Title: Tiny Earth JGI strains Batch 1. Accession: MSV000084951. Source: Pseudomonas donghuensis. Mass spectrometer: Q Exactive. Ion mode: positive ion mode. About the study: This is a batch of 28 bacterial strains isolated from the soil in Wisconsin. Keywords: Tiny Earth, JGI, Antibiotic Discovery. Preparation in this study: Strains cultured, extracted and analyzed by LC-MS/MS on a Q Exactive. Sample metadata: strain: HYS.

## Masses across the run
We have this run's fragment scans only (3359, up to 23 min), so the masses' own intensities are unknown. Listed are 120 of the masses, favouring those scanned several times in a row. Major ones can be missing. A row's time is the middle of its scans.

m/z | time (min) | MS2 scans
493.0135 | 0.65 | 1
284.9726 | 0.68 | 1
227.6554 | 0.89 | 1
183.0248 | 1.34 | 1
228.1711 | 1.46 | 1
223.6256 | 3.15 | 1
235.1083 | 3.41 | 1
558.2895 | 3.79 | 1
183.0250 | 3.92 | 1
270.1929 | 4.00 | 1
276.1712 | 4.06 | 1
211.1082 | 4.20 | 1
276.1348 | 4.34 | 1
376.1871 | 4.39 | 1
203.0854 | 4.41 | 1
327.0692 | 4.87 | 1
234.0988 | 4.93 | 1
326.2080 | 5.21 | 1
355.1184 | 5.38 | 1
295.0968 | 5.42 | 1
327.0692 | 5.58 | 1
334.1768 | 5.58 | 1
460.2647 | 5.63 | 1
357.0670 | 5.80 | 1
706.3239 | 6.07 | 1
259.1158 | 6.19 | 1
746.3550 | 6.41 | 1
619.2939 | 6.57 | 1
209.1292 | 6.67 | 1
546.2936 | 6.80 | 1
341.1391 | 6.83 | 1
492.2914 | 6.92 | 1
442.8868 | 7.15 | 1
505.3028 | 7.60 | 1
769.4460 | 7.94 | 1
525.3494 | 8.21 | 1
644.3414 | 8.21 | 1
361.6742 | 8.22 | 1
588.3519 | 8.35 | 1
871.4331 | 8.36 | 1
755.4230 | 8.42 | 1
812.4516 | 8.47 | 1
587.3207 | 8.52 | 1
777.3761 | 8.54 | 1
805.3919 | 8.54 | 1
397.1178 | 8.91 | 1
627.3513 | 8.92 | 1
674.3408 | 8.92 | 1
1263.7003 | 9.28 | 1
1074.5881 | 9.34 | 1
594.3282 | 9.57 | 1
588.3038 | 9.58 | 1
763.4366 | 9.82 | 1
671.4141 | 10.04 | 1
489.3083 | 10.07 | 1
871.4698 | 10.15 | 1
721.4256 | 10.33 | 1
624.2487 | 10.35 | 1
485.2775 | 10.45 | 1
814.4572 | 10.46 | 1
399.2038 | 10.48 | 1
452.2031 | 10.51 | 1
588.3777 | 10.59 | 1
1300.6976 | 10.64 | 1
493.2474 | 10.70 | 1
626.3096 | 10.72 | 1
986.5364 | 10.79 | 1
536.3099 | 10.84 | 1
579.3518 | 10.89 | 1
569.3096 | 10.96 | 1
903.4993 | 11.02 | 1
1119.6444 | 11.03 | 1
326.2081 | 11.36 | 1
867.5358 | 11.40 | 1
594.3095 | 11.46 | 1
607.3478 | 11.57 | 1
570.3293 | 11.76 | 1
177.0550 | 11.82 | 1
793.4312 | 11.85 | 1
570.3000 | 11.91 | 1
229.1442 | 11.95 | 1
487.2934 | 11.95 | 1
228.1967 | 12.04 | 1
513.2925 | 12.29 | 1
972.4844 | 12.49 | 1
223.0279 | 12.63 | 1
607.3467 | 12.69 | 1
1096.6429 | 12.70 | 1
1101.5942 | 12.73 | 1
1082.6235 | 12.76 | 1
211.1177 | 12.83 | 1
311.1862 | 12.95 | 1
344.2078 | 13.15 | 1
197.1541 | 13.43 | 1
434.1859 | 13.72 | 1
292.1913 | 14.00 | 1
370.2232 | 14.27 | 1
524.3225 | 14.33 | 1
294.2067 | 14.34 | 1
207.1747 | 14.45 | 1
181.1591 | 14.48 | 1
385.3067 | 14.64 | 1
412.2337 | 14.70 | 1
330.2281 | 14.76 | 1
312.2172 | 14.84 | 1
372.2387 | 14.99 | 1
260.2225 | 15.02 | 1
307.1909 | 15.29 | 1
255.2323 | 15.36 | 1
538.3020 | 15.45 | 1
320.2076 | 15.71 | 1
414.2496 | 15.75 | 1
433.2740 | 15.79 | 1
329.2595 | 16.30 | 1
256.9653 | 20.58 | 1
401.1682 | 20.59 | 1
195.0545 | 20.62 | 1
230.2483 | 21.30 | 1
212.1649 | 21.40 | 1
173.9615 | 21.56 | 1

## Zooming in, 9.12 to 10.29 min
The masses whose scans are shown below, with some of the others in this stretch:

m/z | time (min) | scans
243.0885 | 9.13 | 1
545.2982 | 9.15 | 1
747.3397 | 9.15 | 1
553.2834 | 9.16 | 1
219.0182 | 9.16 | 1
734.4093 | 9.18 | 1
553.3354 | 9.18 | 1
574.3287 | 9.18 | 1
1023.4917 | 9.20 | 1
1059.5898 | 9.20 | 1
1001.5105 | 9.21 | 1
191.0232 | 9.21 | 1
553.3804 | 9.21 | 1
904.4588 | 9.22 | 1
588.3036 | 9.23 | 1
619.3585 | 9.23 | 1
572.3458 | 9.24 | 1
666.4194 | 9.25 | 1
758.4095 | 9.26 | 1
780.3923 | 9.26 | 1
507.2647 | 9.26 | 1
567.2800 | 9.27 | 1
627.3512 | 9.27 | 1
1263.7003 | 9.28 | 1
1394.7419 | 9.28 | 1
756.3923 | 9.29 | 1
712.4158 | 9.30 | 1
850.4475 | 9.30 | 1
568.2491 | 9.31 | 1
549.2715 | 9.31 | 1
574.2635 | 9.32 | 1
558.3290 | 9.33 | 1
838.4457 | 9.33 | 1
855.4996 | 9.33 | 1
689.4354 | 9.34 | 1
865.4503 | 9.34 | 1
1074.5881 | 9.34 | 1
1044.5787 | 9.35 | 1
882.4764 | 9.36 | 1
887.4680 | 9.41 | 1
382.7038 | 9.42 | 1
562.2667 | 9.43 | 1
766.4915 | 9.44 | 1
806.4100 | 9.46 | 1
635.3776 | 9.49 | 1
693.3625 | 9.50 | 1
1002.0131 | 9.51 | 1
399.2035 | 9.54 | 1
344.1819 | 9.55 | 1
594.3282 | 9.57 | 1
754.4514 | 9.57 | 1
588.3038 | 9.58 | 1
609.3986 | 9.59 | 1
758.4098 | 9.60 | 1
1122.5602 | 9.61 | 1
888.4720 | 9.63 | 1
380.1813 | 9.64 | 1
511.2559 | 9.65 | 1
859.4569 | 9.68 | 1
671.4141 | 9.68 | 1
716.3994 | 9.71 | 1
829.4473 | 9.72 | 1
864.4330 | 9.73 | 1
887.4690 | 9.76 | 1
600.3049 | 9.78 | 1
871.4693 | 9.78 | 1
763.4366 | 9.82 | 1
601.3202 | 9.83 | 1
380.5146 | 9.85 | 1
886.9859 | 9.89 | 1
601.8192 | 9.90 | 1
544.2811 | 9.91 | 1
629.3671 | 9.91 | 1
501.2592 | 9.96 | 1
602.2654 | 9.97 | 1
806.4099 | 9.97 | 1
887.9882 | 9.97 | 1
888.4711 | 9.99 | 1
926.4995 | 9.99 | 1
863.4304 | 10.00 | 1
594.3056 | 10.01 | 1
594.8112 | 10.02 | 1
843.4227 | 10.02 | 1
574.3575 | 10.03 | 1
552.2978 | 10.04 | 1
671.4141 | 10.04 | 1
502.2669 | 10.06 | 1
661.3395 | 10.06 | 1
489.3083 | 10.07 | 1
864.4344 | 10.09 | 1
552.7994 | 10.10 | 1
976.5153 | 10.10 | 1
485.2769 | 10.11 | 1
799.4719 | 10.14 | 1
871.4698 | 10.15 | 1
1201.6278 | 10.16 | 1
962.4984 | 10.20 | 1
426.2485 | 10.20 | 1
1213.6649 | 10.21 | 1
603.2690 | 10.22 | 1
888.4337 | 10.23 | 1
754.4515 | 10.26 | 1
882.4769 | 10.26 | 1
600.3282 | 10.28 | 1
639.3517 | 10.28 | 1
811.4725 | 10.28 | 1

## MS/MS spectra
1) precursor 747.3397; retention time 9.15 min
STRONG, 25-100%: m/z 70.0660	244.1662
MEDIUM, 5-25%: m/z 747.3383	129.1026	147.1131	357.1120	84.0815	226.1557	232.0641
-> Tentative composition C35H51N6O10S+.
Peaks: m/z 70.0660 C4H8N+ | m/z 84.0815 C5H10N+ | m/z 129.1026 C6H13N2O+ | m/z 147.1131 C6H15N2O2+ | m/z 226.1557 C11H20N3O2+ | m/z 232.0641 C9H14NO4S+ | m/z 244.1662 C11H22N3O3+ | m/z 747.3383 C35H51N6O10S+ precursor

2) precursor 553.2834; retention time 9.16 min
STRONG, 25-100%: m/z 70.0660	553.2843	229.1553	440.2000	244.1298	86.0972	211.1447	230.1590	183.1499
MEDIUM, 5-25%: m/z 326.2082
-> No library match. Formula: undetermined. Low-mass fragments fit 86.0972 C5H12N+.

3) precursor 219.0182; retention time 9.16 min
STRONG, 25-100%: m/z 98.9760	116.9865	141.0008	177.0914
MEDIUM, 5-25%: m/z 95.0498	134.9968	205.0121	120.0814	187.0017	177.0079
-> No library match. Formula candidates: C4H13O6P2+, score 0.13.

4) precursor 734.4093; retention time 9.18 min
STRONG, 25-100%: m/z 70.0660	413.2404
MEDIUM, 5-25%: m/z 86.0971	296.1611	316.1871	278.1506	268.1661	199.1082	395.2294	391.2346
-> Tentative composition C35H56N7O10+.
Peaks: m/z 70.0660 C4H8N+ | m/z 86.0971 C5H12N+ | m/z 199.1082 C9H15N2O3+ | m/z 268.1661 C13H22N3O3+ | m/z 278.1506 C14H20N3O3+ | m/z 296.1611 C14H22N3O4+ | m/z 316.1871 C14H26N3O5+

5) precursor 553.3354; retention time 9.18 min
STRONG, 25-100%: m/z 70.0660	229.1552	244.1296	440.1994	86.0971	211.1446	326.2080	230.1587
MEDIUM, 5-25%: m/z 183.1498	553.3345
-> [M+H]+ of C26H44N6O7; a weak lead is CCC(C)C(NC(=O)C(N)CC(N)=O)C(=O)N1CCCC1C(=O)N1CCCC1C(=O)NC(CC(C)C)C(=O)O or something close to it. Likely class: Polypeptides.
Peaks: m/z 70.0660 C4H8N+ | m/z 86.0971 C5H12N+ | m/z 183.1498 C10H19N2O+ | m/z 211.1446 C11H19N2O2+ | m/z 229.1552 C11H21N2O3+ | m/z 244.1296 C10H18N3O4+ | m/z 326.2080 C16H28N3O4+ | m/z 553.3345 C26H45N6O7+ precursor
Possible structures for C26H44N6O7 [M+H]+ (probability): CCC(C)C(NC(=O)C(N)CC(N)=O)C(=O)N1CCCC1C(=O)N1CCCC1C(=O)NC(CC(C)C)C(=O)O 0.13 | none of these 0.87

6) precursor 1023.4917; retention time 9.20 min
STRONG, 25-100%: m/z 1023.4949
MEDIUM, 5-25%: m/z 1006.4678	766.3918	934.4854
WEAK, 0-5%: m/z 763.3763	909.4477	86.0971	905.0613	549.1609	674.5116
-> Likely formula C50H68N10O12 ([M+Na]+, ion C50H68N10NaO12+). This scan alone may not settle the call.
Peaks: m/z 86.0971 C5H12N+ | m/z 1006.4678 C50H65N9NaO12+ loss of NH3 | m/z 1023.4949 C50H68N10NaO12+ precursor

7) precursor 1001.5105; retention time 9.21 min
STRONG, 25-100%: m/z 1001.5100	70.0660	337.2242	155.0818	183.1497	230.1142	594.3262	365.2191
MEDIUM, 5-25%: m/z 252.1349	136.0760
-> [M+H]+ of C50H68N10O12; a weak lead is CCC(C)C(NC(=O)C1CCCN1C(=O)CNC(=O)C1CCCN1C(=O)C(Cc1ccccc1)NC(=O)C1CCCN1C(=O)C(N)Cc1ccc(O)cc1)C(=O)N1CCCC1C(=O)NC(CC(N)=O)C(=O)O or something close to it.
Peaks: m/z 70.0660 C4H8N+ | m/z 136.0760 C8H10NO+ | m/z 155.0818 C7H11N2O2+ | m/z 183.1497 C10H19N2O+ | m/z 230.1142 C9H16N3O4+ | m/z 252.1349 C12H18N3O3+ | m/z 1001.5100 C50H69N10O12+ precursor
Possible structures for C50H68N10O12 [M+H]+ (probability): CCC(C)C(NC(=O)C1CCCN1C(=O)CNC(=O)C1CCCN1C(=O)C(Cc1ccccc1)NC(=O)C1CCCN1C(=O)C(N)Cc1ccc(O)cc1)C(=O)N1CCCC1C(=O)NC(CC(N)=O)C(=O)O 0.39 | none of these 0.61

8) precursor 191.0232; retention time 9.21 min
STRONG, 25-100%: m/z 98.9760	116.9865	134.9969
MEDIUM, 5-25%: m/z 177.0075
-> Probably not a sample metabolite as such: calcium adduct ion, CaC5H11O5+.

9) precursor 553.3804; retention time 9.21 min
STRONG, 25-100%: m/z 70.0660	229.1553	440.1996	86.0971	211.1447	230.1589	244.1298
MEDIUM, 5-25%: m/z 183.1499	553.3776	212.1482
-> Tentative composition C28H50N5O6+. What was isolated is the M+1 isotope of that ion.

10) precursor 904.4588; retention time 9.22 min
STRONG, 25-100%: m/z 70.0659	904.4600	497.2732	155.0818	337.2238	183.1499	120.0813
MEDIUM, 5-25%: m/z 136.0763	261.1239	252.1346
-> Tentative composition C42H66N9O11S+. This scan alone may not settle the call.
Peaks: m/z 70.0659 C4H8N+ | m/z 120.0813 C8H10N+ | m/z 136.0763 C8H10NO+ | m/z 155.0818 C7H11N2O2+ | m/z 183.1499 C10H19N2O+ | m/z 252.1346 C12H18N3O3+ | m/z 261.1239 C14H17N2O3+ | m/z 904.4600 C42H66N9O11S+ precursor

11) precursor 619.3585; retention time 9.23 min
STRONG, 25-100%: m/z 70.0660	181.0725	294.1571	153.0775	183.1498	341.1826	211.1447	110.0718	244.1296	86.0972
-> Likely formula C29H46N8O7 ([M+H]+, ion C29H47N8O7+). This scan alone may not settle the call.
Peaks: m/z 70.0660 C4H8N+ | m/z 86.0972 C5H12N+ | m/z 110.0718 C5H8N3+ | m/z 153.0775 C6H9N4O+ | m/z 181.0725 C7H9N4O2+ | m/z 183.1498 C10H19N2O+ | m/z 211.1447 C11H19N2O2+ | m/z 244.1296 C10H18N3O4+ | m/z 294.1571 C13H20N5O3+ | m/z 341.1826 C15H25N4O5+

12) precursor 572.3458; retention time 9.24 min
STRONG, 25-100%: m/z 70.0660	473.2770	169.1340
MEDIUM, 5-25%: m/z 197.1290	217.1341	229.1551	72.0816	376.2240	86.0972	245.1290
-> [M+H]+ of C30H45N5O6; a weak lead is CC(C)CC(NC(=O)C(Cc1ccccc1)NC(=O)C1CCCN1C(=O)C1CCCN1C(=O)C(N)C(C)C)C(=O)O or something close to it. Likely class: Polypeptides.
Peaks: m/z 70.0660 C4H8N+ | m/z 72.0816 C4H10N+ | m/z 86.0972 C5H12N+ | m/z 169.1340 C9H17N2O+ | m/z 197.1290 C10H17N2O2+ | m/z 217.1341 C13H17N2O+ | m/z 229.1551 C11H21N2O3+ | m/z 245.1290 C14H17N2O2+ | m/z 376.2240 C20H30N3O4+ | m/z 473.2770 C25H37N4O5+ loss of C5H9NO

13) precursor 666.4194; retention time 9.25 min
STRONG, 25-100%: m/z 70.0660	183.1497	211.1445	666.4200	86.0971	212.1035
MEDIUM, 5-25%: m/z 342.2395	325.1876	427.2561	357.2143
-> Tentative composition C32H56N7O8+.
Peaks: m/z 70.0660 C4H8N+ | m/z 86.0971 C5H12N+ | m/z 183.1497 C10H19N2O+ | m/z 211.1445 C11H19N2O2+ | m/z 212.1035 C9H14N3O3+ | m/z 342.2395 C17H32N3O4+ | m/z 357.2143 C16H29N4O5+ | m/z 427.2561 C20H35N4O6+ | m/z 666.4200 C32H56N7O8+ precursor

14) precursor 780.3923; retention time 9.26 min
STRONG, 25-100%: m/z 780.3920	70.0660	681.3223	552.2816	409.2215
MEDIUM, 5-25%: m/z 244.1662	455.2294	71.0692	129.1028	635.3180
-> Likely formula C37H55N7O10 ([M+Na]+, ion C37H55N7NaO10+).
Peaks: m/z 70.0660 C4H8N+ | m/z 129.1028 C6H13N2O+ | m/z 244.1662 C11H22N3O3+ | m/z 635.3180 C31H44N6NaO7+ | m/z 681.3223 C32H46N6NaO9+ loss of C5H9NO | m/z 780.3920 C37H55N7NaO10+ precursor

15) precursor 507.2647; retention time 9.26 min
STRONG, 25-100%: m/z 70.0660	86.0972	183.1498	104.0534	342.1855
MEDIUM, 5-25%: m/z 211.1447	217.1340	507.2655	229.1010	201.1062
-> Likely formula C25H38N4O5S ([M+H]+, ion C25H39N4O5S+).
Peaks: m/z 70.0660 C4H8N+ | m/z 86.0972 C5H12N+ | m/z 104.0534 C4H10NS+ | m/z 183.1498 C10H19N2O+ | m/z 201.1062 C9H17N2OS+ | m/z 211.1447 C11H19N2O2+ | m/z 217.1340 C13H17N2O+ | m/z 229.1010 C10H17N2O2S+ | m/z 507.2655 C25H39N4O5S+ precursor
Possible structures for C25H38N4O5S [M+H]+ (probability): CCC(C)C(NC(=O)C1CCCN1C(=O)C(N)CCSC)C(=O)NC(Cc1ccccc1)C(=O)O (in silico) 0.15 | none of these 0.85

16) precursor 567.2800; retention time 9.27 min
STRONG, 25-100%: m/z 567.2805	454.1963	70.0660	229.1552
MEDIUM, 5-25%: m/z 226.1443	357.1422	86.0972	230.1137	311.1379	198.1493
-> Tentative composition C28H40N4NaO7+. This ion alone may not settle the call.
Peaks: m/z 70.0660 C4H8N+ | m/z 86.0972 C5H12N+ | m/z 198.1493 C11H20NO2+ | m/z 226.1443 C12H20NO3+ | m/z 229.1552 C11H21N2O3+ | m/z 230.1137 C9H16N3O4+ | m/z 311.1379 C16H20N2NaO3+ | m/z 357.1422 C14H21N4O7+ | m/z 454.1963 C22H29N3NaO6+ | m/z 567.2805 C28H40N4NaO7+ precursor

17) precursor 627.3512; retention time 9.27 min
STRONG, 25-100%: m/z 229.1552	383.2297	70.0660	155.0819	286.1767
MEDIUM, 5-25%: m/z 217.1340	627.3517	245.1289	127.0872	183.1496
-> [M+H]+ of C32H46N6O7; a weak lead is Isoleucine, L-prolyl-phenylalanyl-prolylglycyl-prolyl-, CCC(C)C(NC(=O)C1CCCN1C(=O)CNC(=O)C1CCCN1C(=O)C(Cc1ccccc1)NC(=O)C1CCCN1)C(=O)O or something close to it. Likely class: Polypeptides.
Peaks: m/z 70.0660 C4H8N+ | m/z 127.0872 C6H11N2O+ | m/z 155.0819 C7H11N2O2+ | m/z 183.1496 C10H19N2O+ | m/z 217.1340 C13H17N2O+ | m/z 229.1552 C11H21N2O3+ | m/z 245.1289 C14H17N2O2+ | m/z 286.1767 C13H24N3O4+ | m/z 383.2297 C18H31N4O5+ | m/z 627.3517 C32H47N6O7+ precursor

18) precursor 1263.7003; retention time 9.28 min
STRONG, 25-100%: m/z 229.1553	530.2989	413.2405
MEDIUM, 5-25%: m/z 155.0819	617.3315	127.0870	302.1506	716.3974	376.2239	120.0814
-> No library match. Formula: undetermined. Low-mass fragments fit 155.0819 C7H11N2O2+, 127.0870 C6H11N2O+, 120.0814 C8H10N+.

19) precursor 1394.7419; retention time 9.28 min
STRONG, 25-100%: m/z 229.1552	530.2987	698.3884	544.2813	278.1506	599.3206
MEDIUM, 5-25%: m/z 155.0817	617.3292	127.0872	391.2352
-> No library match. Formula: undetermined. Low-mass fragments fit 155.0817 C7H11N2O2+, 127.0872 C6H11N2O+.

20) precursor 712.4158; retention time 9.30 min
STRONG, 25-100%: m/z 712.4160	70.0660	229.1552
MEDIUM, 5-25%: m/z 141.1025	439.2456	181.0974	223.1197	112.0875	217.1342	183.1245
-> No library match. Formula: undetermined. Low-mass fragments fit 141.1025 C7H13N2O+, 112.0875 C5H10N3+.

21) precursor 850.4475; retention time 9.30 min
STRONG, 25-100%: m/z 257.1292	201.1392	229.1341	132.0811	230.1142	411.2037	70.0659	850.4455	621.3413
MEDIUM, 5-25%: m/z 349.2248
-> Tentative composition C42H60N9O10+.
Peaks: m/z 70.0659 C4H8N+ | m/z 132.0811 C9H10N+ | m/z 201.1392 C13H17N2+ | m/z 229.1341 C14H17N2O+ | m/z 230.1142 C9H16N3O4+ | m/z 257.1292 C15H17N2O2+ | m/z 349.2248 C18H29N4O3+ | m/z 850.4455 C42H60N9O10+ precursor

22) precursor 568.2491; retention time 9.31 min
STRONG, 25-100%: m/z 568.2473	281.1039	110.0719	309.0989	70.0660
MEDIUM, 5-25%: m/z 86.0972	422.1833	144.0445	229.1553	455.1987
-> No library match. Formula: undetermined. Low-mass fragments fit 144.0445 C9H6NO+, 110.0719 C5H8N3+, 86.0972 C5H12N+.

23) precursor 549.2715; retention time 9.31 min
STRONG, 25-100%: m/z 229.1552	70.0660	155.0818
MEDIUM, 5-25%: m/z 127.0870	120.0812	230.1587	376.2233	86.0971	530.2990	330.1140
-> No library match. Formula: undetermined. Low-mass fragments fit 155.0818 C7H11N2O2+, 127.0870 C6H11N2O+, 120.0812 C8H10N+, 86.0971 C5H12N+.

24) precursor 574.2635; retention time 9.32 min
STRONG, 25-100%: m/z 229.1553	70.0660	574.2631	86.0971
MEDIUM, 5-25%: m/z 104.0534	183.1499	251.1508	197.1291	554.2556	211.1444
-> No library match. Formula: undetermined. Low-mass fragments fit 86.0971 C5H12N+.

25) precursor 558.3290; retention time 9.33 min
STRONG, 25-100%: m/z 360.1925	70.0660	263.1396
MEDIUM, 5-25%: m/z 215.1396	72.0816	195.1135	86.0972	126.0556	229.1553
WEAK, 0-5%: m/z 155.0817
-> [M+H]+ of C29H43N5O6; a weak lead is CC(C)C(N)C(=O)NC(C(=O)N1CCCC1C(=O)N1CCCC1C(=O)NC(Cc1ccccc1)C(=O)O)C(C)C or something close to it.
Peaks: m/z 70.0660 C4H8N+ | m/z 72.0816 C4H10N+ | m/z 86.0972 C5H12N+ | m/z 126.0556 C6H8NO2+ | m/z 155.0817 C7H11N2O2+ | m/z 195.1135 C10H15N2O2+ | m/z 215.1396 C10H19N2O3+ | m/z 229.1553 C11H21N2O3+ | m/z 263.1396 C14H19N2O3+ | m/z 360.1925 C19H26N3O4+

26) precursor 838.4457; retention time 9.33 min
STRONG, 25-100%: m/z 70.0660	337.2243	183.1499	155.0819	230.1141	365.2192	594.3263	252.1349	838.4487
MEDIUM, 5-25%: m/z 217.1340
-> [M+H]+ of C41H59N9O10; a weak lead is CCC(C)C(NC(=O)C1CCCN1C(=O)CNC(=O)C1CCCN1C(=O)C(Cc1ccccc1)NC(=O)C1CCCN1)C(=O)N1CCCC1C(=O)NC(CC(N)=O)C(=O)O or something close to it.
Peaks: m/z 70.0660 C4H8N+ | m/z 155.0819 C7H11N2O2+ | m/z 183.1499 C10H19N2O+ | m/z 217.1340 C13H17N2O+ | m/z 230.1141 C9H16N3O4+ | m/z 252.1349 C12H18N3O3+ | m/z 337.2243 C17H29N4O3+ | m/z 594.3263 C27H44N7O8+ | m/z 838.4487 C41H60N9O10+ precursor
Possible structures for C41H59N9O10 [M+H]+ (probability): CCC(C)C(NC(=O)C1CCCN1C(=O)CNC(=O)C1CCCN1C(=O)C(Cc1ccccc1)NC(=O)C1CCCN1)C(=O)N1CCCC1C(=O)NC(CC(N)=O)C(=O)O 0.42 | CC(C)CC(NC(=O)C1CCCN1C(=O)CNC(=O)C1CCCN1C(=O)C(Cc1ccccc1)NC(=O)C1CCCN1)C(=O)N1CCCC1C(=O)NC(CC(N)=O)C(=O)O (in silico) 0.03 | none of these 0.55

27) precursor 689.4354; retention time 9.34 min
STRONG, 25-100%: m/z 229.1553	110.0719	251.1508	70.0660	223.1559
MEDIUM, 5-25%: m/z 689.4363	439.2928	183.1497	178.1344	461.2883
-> [M+H]+ of C34H56N8O7; a weak lead is CC(C)CC(NC(=O)C1CCCN1C(=O)C(CC(C)C)NC(=O)C1CCCN1C(=O)C(CC(C)C)NC(=O)C(N)Cc1cnc[nH]1)C(=O)O or something close to it.
Peaks: m/z 70.0660 C4H8N+ | m/z 110.0719 C5H8N3+ | m/z 178.1344 C10H16N3+ | m/z 183.1497 C10H19N2O+ | m/z 223.1559 C11H19N4O+ | m/z 229.1553 C11H21N2O3+ | m/z 439.2928 C22H39N4O5+ | m/z 461.2883 C23H37N6O4+ | m/z 689.4363 C34H57N8O7+ precursor
Possible structures for C34H56N8O7 [M+H]+ (probability): CC(C)CC(NC(=O)C1CCCN1C(=O)C(CC(C)C)NC(=O)C1CCCN1C(=O)C(CC(C)C)NC(=O)C(N)Cc1cnc[nH]1)C(=O)O 0.31 | CC(C)CC(N)C(=O)NC(Cc1cnc[nH]1)C(=O)NC(CC(C)C)C(=O)N1CCCC1C(=O)NC(CC(C)C)C(=O)N1CCCC1C(=O)O 0.04 | none of these 0.65

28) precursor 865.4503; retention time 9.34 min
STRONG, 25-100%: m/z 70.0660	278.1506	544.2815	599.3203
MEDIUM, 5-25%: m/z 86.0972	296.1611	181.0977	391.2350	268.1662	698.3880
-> Tentative composition C40H65N8O11S+.
Peaks: m/z 70.0660 C4H8N+ | m/z 86.0972 C5H12N+ | m/z 268.1662 C13H22N3O3+ | m/z 278.1506 C14H20N3O3+ | m/z 296.1611 C14H22N3O4+

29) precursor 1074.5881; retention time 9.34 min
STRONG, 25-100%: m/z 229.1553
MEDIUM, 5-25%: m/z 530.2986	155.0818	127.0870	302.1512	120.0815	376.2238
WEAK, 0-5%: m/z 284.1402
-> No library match. Formula: undetermined. Low-mass fragments fit 155.0818 C7H11N2O2+, 127.0870 C6H11N2O+, 120.0815 C8H10N+.

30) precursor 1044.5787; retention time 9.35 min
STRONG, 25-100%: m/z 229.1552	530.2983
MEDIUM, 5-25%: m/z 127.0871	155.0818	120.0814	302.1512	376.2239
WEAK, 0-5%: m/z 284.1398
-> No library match. Formula: undetermined. Low-mass fragments fit 155.0818 C7H11N2O2+, 127.0871 C6H11N2O+, 120.0814 C8H10N+.

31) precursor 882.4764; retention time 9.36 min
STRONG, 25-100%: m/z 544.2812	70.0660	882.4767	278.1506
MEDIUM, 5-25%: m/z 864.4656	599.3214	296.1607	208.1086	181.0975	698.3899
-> Tentative composition C40H68N9O11S+. This ion alone may not settle the call.
Peaks: m/z 70.0660 C4H8N+ | m/z 296.1607 C14H22N3O4+ | m/z 864.4656 C40H66N9O10S+ loss of H2O | m/z 882.4767 C40H68N9O11S+ precursor

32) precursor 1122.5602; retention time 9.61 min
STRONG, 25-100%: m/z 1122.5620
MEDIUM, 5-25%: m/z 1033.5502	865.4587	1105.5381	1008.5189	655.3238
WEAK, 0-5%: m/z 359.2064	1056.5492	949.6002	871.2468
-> Likely formula C55H77N11O13 ([M+Na]+, ion C55H77N11NaO13+). This ion alone may not settle the call.
Peaks: m/z 1033.5502 C53H74N10NaO10+ loss of C2H3NO3 | m/z 1105.5381 C55H74N10NaO13+ loss of NH3 | m/z 1122.5620 C55H77N11NaO13+ precursor

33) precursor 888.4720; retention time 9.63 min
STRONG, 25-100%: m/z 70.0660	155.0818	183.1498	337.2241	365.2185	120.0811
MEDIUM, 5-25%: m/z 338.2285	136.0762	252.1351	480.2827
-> Tentative composition C46H63N8O10+. What was isolated is the M+1 isotope of that ion.

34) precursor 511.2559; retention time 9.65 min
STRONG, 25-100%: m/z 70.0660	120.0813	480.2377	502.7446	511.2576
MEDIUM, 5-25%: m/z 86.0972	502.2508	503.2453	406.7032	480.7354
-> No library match. Formula: undetermined. Low-mass fragments fit 120.0813 C8H10N+.

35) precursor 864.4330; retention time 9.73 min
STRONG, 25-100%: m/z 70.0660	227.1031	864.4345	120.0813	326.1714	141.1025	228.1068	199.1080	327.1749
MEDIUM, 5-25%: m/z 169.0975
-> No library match. Formula: undetermined. Low-mass fragments fit 169.0975 C8H13N2O2+, 141.1025 C7H13N2O+, 120.0813 C8H10N+.

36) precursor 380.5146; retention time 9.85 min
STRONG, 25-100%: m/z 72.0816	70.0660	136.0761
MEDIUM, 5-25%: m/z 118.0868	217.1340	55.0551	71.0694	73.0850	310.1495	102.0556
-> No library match. Formula: undetermined. Low-mass fragments fit 136.0761 C8H10NO+, 118.0868 C5H12NO2+, 102.0556 C4H8NO2+.

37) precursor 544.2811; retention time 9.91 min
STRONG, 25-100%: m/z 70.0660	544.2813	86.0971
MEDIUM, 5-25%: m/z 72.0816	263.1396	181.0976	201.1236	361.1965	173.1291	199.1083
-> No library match. Formula: undetermined. Low-mass fragments fit 173.1291 C8H17N2O2+, 86.0971 C5H12N+.

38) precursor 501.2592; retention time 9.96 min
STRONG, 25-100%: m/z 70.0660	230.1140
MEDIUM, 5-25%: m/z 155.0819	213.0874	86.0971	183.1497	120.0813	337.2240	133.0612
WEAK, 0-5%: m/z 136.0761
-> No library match. Formula: undetermined. Low-mass fragments fit 155.0819 C7H11N2O2+, 120.0813 C8H10N+, 86.0971 C5H12N+.

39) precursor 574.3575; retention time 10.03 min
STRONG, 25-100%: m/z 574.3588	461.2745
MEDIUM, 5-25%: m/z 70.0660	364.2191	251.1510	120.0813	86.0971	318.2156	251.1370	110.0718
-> Tentative composition C28H49N5NaO6+.
Peaks: m/z 70.0660 C4H8N+ | m/z 86.0971 C5H12N+ | m/z 110.0718 C5H8N3+ | m/z 120.0813 C8H10N+ | m/z 251.1370 C11H20N2NaO3+ | m/z 251.1510 C12H19N4O2+ | m/z 461.2745 C22H38N4NaO5+ | m/z 574.3588 C28H49N5NaO6+ precursor

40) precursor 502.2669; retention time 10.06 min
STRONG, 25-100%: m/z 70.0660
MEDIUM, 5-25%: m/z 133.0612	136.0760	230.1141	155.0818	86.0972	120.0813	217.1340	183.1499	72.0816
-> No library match. Formula: undetermined. Low-mass fragments fit 155.0818 C7H11N2O2+, 136.0760 C8H10NO+, 120.0813 C8H10N+, 86.0972 C5H12N+.

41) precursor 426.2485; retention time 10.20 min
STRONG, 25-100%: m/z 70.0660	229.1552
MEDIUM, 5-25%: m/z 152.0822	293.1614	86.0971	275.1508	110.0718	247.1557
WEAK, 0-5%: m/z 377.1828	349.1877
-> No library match. Formula: undetermined. Low-mass fragments fit 152.0822 C7H10N3O+, 110.0718 C5H8N3+, 86.0971 C5H12N+.

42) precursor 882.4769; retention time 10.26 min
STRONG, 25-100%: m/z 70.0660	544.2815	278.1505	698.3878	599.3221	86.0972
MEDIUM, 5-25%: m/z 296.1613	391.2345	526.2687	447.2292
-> Tentative composition C40H68N9O11S+. This ion alone may not settle the call.
Peaks: m/z 70.0660 C4H8N+ | m/z 86.0972 C5H12N+ | m/z 278.1505 C14H20N3O3+

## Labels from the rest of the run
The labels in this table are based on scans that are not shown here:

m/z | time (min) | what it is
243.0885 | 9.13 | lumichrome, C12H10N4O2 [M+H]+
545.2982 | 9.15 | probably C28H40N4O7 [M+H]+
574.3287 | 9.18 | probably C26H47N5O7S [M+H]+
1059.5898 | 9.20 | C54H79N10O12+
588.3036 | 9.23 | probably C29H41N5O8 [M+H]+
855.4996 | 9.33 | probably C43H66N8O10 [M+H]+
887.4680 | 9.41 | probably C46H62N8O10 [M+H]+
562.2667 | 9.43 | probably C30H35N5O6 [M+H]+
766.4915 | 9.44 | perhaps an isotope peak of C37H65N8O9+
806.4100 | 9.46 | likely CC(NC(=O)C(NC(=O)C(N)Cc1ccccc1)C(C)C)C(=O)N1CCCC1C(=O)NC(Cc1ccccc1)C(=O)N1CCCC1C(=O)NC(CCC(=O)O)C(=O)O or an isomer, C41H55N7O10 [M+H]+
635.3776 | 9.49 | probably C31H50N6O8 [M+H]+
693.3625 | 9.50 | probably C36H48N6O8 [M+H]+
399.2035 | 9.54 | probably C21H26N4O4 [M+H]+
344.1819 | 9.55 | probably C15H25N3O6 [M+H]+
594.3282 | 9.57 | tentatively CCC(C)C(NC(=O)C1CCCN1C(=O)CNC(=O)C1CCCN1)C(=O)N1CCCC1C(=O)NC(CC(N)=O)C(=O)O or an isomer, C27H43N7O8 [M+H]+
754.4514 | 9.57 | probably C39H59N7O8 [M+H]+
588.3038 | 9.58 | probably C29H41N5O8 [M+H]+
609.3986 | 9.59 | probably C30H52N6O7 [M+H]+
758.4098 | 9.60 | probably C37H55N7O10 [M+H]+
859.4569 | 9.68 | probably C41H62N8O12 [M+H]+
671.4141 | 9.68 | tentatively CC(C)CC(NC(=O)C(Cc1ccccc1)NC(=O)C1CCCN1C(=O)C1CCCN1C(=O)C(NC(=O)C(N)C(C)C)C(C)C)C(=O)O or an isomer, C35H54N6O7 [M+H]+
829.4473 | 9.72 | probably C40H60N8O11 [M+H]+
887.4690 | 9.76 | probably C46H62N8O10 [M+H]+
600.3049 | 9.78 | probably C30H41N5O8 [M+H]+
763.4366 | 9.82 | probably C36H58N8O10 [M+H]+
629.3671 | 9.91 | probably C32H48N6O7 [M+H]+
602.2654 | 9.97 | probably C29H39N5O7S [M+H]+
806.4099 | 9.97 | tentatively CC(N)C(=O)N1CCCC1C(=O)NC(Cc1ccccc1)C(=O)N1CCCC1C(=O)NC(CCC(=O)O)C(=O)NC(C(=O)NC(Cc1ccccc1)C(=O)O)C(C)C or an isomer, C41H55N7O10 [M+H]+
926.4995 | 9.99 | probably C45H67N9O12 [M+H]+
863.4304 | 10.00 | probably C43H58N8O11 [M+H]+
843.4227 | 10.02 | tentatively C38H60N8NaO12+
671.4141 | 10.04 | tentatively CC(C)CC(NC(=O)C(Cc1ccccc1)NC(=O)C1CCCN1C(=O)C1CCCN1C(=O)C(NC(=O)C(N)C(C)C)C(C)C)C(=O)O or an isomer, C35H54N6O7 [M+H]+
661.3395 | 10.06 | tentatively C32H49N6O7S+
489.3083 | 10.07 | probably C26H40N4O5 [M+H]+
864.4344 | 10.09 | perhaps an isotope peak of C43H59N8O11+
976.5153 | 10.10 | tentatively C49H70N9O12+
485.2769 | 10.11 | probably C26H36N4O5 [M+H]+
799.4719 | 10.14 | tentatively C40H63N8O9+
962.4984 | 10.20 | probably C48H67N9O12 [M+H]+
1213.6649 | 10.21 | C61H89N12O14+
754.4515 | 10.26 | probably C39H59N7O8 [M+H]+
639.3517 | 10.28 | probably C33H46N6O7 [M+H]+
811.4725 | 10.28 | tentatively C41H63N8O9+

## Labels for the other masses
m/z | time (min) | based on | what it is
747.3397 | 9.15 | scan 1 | tentatively C35H51N6O10S+
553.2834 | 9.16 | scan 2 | unknown
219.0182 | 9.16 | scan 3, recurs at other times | unknown (perhaps background, or a peak's tail)
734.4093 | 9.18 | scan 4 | tentatively C35H56N7O10+
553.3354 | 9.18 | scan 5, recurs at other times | tentatively CCC(C)C(NC(=O)C(N)CC(N)=O)C(=O)N1CCCC1C(=O)N1CCCC1C(=O)NC(CC(C)C)C(=O)O or an isomer, C26H44N6O7 [M+H]+ (perhaps background, or a peak's tail)
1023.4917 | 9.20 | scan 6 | probably C50H68N10O12 [M+Na]+
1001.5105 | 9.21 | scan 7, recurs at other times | tentatively CCC(C)C(NC(=O)C1CCCN1C(=O)CNC(=O)C1CCCN1C(=O)C(Cc1ccccc1)NC(=O)C1CCCN1C(=O)C(N)Cc1ccc(O)cc1)C(=O)N1CCCC1C(=O)NC(CC(N)=O)C(=O)O or an isomer, C50H68N10O12 [M+H]+ (perhaps background, or a peak's tail)
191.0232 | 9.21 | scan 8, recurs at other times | probably a calcium adduct ion (perhaps background, or a peak's tail)
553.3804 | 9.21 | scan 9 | perhaps an isotope peak of C28H50N5O6+
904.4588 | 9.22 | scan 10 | tentatively C42H66N9O11S+
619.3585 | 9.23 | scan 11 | probably C29H46N8O7 [M+H]+
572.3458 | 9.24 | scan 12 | tentatively CC(C)CC(NC(=O)C(Cc1ccccc1)NC(=O)C1CCCN1C(=O)C1CCCN1C(=O)C(N)C(C)C)C(=O)O or an isomer, C30H45N5O6 [M+H]+
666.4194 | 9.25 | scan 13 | tentatively C32H56N7O8+
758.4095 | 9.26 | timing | probably [M+H]+ of the molecule that gives 780.3923 (C37H55N7O10)
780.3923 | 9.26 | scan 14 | probably C37H55N7O10 [M+Na]+
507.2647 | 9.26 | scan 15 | probably C25H38N4O5S [M+H]+
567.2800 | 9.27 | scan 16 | tentatively C28H40N4NaO7+
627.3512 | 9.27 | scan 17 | tentatively Isoleucine, L-prolyl-phenylalanyl-prolylglycyl-prolyl- or an isomer, C32H46N6O7 [M+H]+
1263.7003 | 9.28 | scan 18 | unknown
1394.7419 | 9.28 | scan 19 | unknown
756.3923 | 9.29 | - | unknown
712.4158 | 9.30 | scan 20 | unknown
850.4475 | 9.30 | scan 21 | tentatively C42H60N9O10+
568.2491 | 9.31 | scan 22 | unknown
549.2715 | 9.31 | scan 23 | unknown
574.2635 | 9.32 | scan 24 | unknown
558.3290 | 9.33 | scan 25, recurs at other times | tentatively CC(C)C(N)C(=O)NC(C(=O)N1CCCC1C(=O)N1CCCC1C(=O)NC(Cc1ccccc1)C(=O)O)C(C)C or an isomer, C29H43N5O6 [M+H]+ (perhaps background, or a peak's tail)
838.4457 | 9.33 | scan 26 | tentatively CCC(C)C(NC(=O)C1CCCN1C(=O)CNC(=O)C1CCCN1C(=O)C(Cc1ccccc1)NC(=O)C1CCCN1)C(=O)N1CCCC1C(=O)NC(CC(N)=O)C(=O)O or an isomer, C41H59N9O10 [M+H]+
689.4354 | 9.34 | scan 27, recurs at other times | tentatively CC(C)CC(NC(=O)C1CCCN1C(=O)C(CC(C)C)NC(=O)C1CCCN1C(=O)C(CC(C)C)NC(=O)C(N)Cc1cnc[nH]1)C(=O)O or an isomer, C34H56N8O7 [M+H]+ (perhaps background, or a peak's tail)
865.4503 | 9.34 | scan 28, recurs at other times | tentatively C40H65N8O11S+ (perhaps background, or a peak's tail)
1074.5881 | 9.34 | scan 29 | unknown
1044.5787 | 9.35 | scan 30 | unknown
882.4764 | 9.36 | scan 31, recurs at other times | tentatively C40H68N9O11S+ (perhaps background, or a peak's tail)
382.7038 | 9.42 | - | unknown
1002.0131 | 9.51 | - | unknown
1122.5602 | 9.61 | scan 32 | probably C55H77N11O13 [M+Na]+
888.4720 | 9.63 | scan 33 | perhaps an isotope peak of C46H63N8O10+
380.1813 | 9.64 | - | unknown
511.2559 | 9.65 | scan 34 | unknown
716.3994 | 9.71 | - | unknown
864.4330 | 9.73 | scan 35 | unknown
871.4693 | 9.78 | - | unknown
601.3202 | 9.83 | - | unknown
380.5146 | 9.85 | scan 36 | unknown
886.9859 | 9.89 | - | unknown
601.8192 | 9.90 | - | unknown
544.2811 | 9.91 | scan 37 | unknown
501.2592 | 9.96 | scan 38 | unknown
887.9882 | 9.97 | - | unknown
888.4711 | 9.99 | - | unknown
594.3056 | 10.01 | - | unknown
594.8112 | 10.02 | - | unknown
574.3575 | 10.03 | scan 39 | tentatively C28H49N5NaO6+
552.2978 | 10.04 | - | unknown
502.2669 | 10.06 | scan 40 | unknown
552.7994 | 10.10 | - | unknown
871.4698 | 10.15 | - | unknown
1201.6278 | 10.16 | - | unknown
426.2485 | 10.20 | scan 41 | unknown
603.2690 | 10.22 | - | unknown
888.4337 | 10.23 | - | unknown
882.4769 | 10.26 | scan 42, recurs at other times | tentatively C40H68N9O11S+ (perhaps background, or a peak's tail)
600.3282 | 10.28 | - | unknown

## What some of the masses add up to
- At 9.26 min, 2 masses probably come from one molecule, C37H55N7O10: 780.3923 [M+Na]+ and 758.4095 [M+H]+.